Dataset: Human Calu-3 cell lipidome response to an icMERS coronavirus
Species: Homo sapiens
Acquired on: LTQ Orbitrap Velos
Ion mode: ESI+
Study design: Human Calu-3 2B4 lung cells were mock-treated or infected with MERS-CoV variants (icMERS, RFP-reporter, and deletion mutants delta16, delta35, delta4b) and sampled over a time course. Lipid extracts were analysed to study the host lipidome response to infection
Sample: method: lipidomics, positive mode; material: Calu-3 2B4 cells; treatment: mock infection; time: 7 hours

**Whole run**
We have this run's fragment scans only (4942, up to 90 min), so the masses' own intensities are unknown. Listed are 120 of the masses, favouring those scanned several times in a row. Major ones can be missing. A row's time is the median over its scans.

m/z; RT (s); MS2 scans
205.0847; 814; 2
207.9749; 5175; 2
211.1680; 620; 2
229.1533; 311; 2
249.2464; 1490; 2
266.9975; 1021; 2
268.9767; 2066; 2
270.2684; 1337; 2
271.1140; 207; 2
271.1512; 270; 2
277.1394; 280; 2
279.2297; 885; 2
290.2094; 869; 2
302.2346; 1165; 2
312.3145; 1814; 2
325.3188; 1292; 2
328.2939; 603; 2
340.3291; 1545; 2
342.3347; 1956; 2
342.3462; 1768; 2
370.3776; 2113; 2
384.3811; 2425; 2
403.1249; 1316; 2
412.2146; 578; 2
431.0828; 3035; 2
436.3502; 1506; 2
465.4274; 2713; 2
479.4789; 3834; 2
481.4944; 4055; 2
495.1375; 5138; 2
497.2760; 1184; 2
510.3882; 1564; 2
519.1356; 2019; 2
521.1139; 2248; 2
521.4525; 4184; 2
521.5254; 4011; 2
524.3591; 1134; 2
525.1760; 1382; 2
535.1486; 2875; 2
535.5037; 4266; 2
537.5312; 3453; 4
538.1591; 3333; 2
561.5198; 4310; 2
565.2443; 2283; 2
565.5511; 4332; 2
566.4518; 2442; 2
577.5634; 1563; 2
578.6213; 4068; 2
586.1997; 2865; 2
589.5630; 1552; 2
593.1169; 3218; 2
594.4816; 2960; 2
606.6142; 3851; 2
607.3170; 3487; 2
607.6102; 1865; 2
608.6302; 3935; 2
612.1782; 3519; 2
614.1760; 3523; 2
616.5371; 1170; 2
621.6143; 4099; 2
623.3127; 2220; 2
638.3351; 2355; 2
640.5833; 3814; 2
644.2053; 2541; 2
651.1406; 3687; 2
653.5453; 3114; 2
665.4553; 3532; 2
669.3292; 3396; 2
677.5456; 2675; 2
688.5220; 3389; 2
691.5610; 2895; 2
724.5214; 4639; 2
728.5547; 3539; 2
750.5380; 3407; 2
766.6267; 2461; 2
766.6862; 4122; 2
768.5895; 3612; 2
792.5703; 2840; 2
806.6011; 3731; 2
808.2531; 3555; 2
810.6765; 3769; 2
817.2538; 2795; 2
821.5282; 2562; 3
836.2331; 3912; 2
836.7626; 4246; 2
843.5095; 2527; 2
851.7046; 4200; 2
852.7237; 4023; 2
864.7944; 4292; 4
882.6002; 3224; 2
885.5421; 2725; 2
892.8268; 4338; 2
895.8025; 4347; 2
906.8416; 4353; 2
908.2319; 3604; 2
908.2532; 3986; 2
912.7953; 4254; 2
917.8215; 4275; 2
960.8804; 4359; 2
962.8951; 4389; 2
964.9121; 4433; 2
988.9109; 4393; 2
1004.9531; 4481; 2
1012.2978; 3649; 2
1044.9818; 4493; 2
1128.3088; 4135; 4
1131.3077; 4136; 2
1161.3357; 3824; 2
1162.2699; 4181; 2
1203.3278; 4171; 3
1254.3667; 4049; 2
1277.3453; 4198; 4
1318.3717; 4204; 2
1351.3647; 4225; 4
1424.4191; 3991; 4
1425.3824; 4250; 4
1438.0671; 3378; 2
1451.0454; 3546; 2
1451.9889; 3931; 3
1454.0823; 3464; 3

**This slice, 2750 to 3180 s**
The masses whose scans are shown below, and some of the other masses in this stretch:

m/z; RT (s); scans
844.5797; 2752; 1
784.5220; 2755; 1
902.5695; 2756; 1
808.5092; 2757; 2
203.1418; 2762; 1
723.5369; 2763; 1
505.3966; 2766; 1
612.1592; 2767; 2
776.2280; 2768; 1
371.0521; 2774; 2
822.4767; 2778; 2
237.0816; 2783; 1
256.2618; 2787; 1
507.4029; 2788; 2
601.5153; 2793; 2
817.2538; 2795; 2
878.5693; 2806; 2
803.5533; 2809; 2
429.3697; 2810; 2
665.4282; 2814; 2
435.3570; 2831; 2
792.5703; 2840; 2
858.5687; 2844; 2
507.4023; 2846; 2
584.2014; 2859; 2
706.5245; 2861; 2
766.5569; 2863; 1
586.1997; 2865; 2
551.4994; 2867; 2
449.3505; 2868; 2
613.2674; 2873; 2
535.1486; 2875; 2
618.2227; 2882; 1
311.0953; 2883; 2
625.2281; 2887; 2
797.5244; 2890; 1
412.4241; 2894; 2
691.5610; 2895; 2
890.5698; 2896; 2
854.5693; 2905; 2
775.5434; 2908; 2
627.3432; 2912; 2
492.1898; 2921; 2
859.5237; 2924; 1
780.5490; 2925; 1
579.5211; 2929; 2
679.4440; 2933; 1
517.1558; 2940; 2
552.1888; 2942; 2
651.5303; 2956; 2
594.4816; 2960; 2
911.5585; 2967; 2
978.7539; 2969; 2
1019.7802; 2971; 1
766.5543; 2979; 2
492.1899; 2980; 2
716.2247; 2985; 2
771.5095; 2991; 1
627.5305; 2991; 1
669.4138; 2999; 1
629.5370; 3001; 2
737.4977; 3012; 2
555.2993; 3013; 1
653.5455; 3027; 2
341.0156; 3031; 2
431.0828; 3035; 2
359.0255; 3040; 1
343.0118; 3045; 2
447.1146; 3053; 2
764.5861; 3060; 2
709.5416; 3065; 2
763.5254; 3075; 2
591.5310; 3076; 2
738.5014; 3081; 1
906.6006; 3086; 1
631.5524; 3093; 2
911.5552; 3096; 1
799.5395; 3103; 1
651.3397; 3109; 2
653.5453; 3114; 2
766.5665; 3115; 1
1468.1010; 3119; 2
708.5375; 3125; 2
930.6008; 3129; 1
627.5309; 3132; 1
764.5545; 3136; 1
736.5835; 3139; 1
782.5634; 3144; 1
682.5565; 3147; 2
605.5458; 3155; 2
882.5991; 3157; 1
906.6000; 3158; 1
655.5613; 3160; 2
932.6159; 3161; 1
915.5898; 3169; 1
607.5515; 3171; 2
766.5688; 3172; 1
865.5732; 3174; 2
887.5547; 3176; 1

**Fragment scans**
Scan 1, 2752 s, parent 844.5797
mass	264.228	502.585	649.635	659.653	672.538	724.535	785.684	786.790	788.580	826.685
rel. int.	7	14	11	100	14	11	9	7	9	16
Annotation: Ion formula probably C49H83NO8P+.

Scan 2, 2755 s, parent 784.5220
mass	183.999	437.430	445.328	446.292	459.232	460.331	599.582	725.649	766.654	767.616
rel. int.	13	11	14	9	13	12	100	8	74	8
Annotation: Ion formula probably C48H70N3O6+. This ion alone may not settle the call. Much of the strong signal is not assigned to this ion.

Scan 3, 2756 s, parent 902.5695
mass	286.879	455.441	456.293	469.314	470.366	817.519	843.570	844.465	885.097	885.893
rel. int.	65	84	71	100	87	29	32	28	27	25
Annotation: Ion formula probably C47H85NO13P+. (p = 0.56).
Assigned peaks:
- 843.570 C46H84O11P+ loss of CHNO2
- 817.519 C43H78O12P+ loss of C4H7NO
- 469.314 C26H45O7+
- 456.293 C24H42NO7+

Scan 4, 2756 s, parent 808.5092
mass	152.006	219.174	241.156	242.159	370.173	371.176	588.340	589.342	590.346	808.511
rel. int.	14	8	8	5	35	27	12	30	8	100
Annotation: Ion formula probably C48H69N3NaO6+. The selected precursor is its M+2 isotope peak. (p = 0.69)

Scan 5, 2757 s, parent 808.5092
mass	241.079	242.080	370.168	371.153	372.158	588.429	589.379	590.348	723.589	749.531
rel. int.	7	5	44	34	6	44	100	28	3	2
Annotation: Ion formula probably C48H69N3NaO6+. The selected precursor is its M+2 isotope peak. (p = 0.69)

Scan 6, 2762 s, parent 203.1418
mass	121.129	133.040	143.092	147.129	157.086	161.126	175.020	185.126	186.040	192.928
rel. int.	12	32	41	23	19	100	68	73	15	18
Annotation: Not annotated.

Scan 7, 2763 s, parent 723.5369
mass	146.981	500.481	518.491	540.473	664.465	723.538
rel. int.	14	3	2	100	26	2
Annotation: A weak lead: SM 34:2;O2, C39H77N2O6P, [M+Na]+. (p = 0.54).
Assigned peaks:
- 723.538 precursor
- 664.465 C36H68NNaO6P+ loss of C3H9N
- 540.473 C34H63NNaO2+
- 146.981 C2H5NaO4P+

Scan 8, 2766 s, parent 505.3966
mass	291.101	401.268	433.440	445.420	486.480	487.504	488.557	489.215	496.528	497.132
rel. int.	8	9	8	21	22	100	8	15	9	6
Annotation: Reads as siloxane background ion. This scan alone may not settle the call. (p = 0.93)

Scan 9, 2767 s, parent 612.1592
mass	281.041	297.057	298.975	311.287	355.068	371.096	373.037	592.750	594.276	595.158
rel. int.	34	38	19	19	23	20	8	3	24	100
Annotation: Reads as siloxane background ion. This scan alone may not settle the call. (p = 0.93)

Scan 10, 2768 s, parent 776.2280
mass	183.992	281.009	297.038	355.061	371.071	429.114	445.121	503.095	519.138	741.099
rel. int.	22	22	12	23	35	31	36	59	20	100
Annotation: Reads as siloxane background ion. This scan alone may not settle the call. (p = 0.93)

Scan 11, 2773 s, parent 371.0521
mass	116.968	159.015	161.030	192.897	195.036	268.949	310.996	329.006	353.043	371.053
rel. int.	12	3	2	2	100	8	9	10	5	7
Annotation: Reads as metal adduct ion. (p = 0.78)

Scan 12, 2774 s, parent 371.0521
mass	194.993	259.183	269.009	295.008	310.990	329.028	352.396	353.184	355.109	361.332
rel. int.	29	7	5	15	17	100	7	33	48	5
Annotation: Reads as metal adduct ion. This scan alone may not settle the call. (p = 0.76)

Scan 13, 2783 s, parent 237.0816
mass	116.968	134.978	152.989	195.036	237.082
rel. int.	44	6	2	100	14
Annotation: Reads as inorganic or metal-containing ion. (p = 0.93)

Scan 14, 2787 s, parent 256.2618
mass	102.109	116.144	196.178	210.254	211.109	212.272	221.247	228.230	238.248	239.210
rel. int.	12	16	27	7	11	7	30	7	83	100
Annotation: Ion formula probably C16H34NO+. Much of the strong signal is not assigned to this ion.

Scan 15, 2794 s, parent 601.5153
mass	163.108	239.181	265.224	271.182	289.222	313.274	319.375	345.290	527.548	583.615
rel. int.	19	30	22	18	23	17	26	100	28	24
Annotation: Ion formula C39H69O4+; adduct and structure open. This scan alone may not settle the call.

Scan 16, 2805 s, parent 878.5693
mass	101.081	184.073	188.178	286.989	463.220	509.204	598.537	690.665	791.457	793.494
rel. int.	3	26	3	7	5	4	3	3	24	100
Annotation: Ion formula probably C45H85NO13P+. This ion alone may not settle the call.

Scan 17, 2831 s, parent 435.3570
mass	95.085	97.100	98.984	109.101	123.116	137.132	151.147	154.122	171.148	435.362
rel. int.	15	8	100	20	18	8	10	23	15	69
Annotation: Small ions: 154.122 C9H16NO+, 151.147 C11H19+, 137.132 C10H17+, 123.116 C9H15+, 109.101 C8H13+, 97.100 C7H13+, 95.085 C7H11+.

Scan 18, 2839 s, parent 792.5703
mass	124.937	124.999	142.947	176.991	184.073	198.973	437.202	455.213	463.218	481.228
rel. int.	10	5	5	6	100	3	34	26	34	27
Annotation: C42H83NO10P+; most likely C42H82NO10P as [M+H]+. No structure assigned. Much of the strong signal is not assigned to this ion.

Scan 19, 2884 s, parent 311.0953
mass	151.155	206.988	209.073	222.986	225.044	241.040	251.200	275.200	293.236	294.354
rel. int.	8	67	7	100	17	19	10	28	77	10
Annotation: Reads as siloxane background ion. This scan alone may not settle the call. (p = 0.93)

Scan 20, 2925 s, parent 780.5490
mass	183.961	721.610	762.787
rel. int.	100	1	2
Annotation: Ion formula probably C44H79NO8P+. Much of the strong signal is not assigned to this ion.

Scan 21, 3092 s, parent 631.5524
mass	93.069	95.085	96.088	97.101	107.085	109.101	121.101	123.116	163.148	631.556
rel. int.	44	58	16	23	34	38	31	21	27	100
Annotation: Tentative formulas, best first: C43H71N2O+, score 0.39. Small ions: 163.148 C12H19+, 123.116 C9H15+, 121.101 C9H13+, 109.101 C8H13+, 107.085 C8H11+, 97.101 C7H13+, 95.085 C7H11+, 93.069 C7H9+.

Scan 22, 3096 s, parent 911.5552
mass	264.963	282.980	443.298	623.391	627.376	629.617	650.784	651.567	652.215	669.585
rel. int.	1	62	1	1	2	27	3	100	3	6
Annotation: Probably PI 38:3, C47H85O13P, as [M+Na]+. This scan alone may not settle the call. (p = 0.86).
Assigned peaks:
- 629.617 C41H82NaO2+

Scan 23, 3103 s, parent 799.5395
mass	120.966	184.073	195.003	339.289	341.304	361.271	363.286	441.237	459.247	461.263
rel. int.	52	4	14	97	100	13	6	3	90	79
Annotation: Ion formula probably C42H81NaO10P+.
Assigned peaks:
- 461.263 C21H43NaO7P+
- 459.247 C21H41NaO7P+
- 363.286 C21H40NaO3+
- 361.271 C21H38NaO3+
- 341.304 C21H41O3+
- 339.289 C21H39O3+
- 195.003 C3H9NaO6P+

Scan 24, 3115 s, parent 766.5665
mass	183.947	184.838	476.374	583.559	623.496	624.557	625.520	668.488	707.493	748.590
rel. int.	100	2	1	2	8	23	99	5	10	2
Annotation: Ion formula probably C44H81NO7P+. This scan alone may not settle the call.

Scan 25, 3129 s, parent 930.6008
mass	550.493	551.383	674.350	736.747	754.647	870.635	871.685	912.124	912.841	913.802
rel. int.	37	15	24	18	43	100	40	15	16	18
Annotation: Ion formula probably C49H89NO13P+.

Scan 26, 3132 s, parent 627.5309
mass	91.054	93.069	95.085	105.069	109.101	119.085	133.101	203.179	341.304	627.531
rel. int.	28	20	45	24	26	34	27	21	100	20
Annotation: Ion formula probably C41H71O4+.
Assigned peaks:
- 627.531 precursor
- 341.304 C21H41O3+
- 203.179 C15H23+
- 133.101 C10H13+
- 119.085 C9H11+
- 109.101 C8H13+
- 105.069 C8H9+
- 95.085 C7H11+
- 93.069 C7H9+
- 91.054 C7H7+

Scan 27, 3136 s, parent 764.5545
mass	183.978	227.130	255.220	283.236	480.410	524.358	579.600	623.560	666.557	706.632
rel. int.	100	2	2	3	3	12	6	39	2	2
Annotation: Ion formula probably C44H79NO7P+. This scan alone may not settle the call.

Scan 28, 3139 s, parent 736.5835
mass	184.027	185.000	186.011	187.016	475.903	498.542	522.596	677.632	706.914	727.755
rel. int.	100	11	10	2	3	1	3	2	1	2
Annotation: Ion formula probably C40H83NO8P+. This scan alone may not settle the call.

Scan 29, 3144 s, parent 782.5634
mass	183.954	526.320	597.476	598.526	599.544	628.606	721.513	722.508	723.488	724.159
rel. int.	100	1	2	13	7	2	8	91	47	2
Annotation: Probably PC 36:4, C44H80NO8P, as [M+H]+. This scan alone may not settle the call. (p = 0.73).
Assigned peaks:
- 722.508 C41H73NO7P+ loss of C3H8O
- 721.513 C42H74O7P+ loss of C2H7NO

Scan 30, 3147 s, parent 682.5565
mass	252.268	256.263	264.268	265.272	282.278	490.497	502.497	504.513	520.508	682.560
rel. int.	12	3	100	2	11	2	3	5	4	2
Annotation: Probably HexCer 34:1;O2, C40H77NO8, as [M+H-H2O]+. (p = 0.81).
Assigned peaks:
- 682.560 precursor
- 520.508 C34H66NO2+
- 504.513 C34H66NO+
- 282.278 C18H36NO+
- 264.268 C18H34N+
- 252.268 C17H34N+

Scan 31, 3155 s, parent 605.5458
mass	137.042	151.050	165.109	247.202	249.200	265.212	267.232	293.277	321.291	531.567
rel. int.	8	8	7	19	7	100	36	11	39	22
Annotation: Ion formula probably C39H73O4+.

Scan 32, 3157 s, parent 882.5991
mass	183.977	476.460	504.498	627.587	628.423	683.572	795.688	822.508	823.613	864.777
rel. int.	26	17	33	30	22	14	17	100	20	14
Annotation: Ion formula probably C45H89NO13P+. This ion alone may not settle the call.

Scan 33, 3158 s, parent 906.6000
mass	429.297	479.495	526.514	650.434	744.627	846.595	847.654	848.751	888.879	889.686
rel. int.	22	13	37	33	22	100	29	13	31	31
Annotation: Ion formula probably C47H89NO13P+. This scan alone may not settle the call.

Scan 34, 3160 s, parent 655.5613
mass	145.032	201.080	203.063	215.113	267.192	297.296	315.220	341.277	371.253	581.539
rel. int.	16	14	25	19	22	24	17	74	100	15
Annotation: Ion formula C43H75O4+; adduct and structure open. This scan alone may not settle the call. Much of the strong signal is not assigned to this ion.

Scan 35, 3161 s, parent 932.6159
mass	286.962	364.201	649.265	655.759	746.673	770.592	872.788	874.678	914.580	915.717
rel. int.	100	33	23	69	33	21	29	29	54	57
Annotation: Ion formula probably C49H91NO13P+.

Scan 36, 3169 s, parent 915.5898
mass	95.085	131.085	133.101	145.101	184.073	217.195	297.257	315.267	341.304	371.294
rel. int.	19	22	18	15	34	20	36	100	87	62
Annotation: Small ions: 145.101 C11H13+, 133.101 C10H13+, 131.085 C10H11+, 95.085 C7H11+.

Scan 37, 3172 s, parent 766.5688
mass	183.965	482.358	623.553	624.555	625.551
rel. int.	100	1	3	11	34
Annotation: Ion formula probably C44H81NO7P+.

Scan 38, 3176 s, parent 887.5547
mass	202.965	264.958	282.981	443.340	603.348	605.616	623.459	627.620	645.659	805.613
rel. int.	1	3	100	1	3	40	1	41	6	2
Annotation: Probably PI 36:1, C45H85O13P, as [M+Na]+. This scan alone may not settle the call. (p = 0.75).
Assigned peaks:
- 282.981 C5H9NaO10P+

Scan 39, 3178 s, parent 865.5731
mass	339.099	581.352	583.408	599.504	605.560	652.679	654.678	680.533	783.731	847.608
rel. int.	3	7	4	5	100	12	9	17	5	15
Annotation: Elutes with scan 38, and the two masses fit one molecule, C45H85O13P, as [M+Na]+ there and [M+H]+ here. Probably PI 36:1, C45H85O13P, as [M+H]+. This ion alone may not settle the call. (p = 0.73).
Assigned peaks:
- 605.560 C36H78O4P+

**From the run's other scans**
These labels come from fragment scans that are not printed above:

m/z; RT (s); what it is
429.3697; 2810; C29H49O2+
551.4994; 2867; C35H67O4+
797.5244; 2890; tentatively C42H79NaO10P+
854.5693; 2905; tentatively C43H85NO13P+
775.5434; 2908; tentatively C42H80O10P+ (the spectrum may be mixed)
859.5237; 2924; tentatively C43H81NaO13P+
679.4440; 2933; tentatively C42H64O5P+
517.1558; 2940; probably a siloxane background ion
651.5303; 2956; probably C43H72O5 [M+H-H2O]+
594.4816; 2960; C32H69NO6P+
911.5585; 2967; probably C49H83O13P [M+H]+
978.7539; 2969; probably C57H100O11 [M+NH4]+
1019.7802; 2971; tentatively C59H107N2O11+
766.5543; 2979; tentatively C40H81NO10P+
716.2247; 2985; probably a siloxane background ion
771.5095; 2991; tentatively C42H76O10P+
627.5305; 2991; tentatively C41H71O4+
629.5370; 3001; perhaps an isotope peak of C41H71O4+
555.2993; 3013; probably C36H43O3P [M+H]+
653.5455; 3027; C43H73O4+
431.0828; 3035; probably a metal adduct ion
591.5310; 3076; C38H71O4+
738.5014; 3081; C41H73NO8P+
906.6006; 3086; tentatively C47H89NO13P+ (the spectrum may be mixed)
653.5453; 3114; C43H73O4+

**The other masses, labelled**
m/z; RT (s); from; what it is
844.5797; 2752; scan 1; tentatively C49H83NO8P+
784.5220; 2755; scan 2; tentatively C48H70N3O6+ (the spectrum may be mixed)
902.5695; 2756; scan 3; tentatively C47H85NO13P+
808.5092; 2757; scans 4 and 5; perhaps an isotope peak of C48H69N3NaO6+
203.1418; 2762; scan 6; unknown
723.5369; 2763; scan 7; tentatively SM 34:2;O2, C39H77N2O6P [M+Na]+
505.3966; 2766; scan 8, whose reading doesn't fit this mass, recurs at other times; unknown (perhaps background, or a peak's tail)
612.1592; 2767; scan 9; probably a siloxane background ion
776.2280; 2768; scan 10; probably a siloxane background ion
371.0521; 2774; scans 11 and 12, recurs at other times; probably a metal adduct ion (perhaps background, or a peak's tail)
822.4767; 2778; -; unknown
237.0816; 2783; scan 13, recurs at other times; probably an inorganic or metal-containing ion (perhaps background, or a peak's tail)
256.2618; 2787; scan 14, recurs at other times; tentatively C16H34NO+ (the spectrum may be mixed) (perhaps background, or a peak's tail)
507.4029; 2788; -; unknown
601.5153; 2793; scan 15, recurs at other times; probably C39H69O4+ (perhaps background, or a peak's tail)
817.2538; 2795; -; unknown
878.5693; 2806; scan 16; tentatively C45H85NO13P+
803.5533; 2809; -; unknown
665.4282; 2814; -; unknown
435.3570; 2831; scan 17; unknown
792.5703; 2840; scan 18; probably C42H82NO10P [M+H]+ (the spectrum may be mixed)
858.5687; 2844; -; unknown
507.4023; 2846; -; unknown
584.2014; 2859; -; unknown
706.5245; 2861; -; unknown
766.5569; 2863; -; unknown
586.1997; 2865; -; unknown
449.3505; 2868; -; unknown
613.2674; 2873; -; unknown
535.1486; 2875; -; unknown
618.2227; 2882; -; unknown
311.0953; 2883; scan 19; probably a siloxane background ion
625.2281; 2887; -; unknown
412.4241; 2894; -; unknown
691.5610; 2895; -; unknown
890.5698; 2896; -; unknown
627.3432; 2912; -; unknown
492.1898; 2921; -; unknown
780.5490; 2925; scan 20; tentatively C44H79NO8P+ (the spectrum may be mixed)
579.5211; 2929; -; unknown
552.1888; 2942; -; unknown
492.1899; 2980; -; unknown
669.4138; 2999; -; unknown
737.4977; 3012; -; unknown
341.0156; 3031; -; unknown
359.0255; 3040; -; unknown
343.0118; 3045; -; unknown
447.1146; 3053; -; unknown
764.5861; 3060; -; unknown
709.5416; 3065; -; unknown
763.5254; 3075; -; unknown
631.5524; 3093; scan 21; unknown
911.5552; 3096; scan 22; likely PI 38:3, C47H85O13P [M+Na]+
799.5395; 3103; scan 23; tentatively C42H81NaO10P+
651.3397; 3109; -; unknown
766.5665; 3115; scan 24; tentatively C44H81NO7P+
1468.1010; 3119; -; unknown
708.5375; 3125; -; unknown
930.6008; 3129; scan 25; tentatively C49H89NO13P+
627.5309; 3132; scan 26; tentatively C41H71O4+
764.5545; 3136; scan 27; tentatively C44H79NO7P+
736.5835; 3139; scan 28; tentatively C40H83NO8P+
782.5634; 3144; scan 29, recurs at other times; likely PC 36:4, C44H80NO8P [M+H]+ (perhaps background, or a peak's tail)
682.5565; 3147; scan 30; likely HexCer 34:1;O2, C40H77NO8 [M+H-H2O]+
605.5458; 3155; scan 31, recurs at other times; tentatively C39H73O4+ (perhaps background, or a peak's tail)
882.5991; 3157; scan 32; tentatively C45H89NO13P+
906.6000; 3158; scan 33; tentatively C47H89NO13P+
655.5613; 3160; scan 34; probably C43H75O4+ (the spectrum may be mixed)
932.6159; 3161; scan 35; tentatively C49H91NO13P+
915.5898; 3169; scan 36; unknown
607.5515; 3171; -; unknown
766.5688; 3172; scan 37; tentatively C44H81NO7P+
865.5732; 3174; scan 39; likely PI 36:1, C45H85O13P [M+H]+
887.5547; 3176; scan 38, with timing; probably [M+Na]+ of the molecule that gives 865.5732 (likely PI 36:1)

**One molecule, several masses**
- At 3174 s, 2 masses probably come from one molecule, likely PI 36:1 (C45H85O13P): 865.5732 [M+H]+ and 887.5547 [M+Na]+.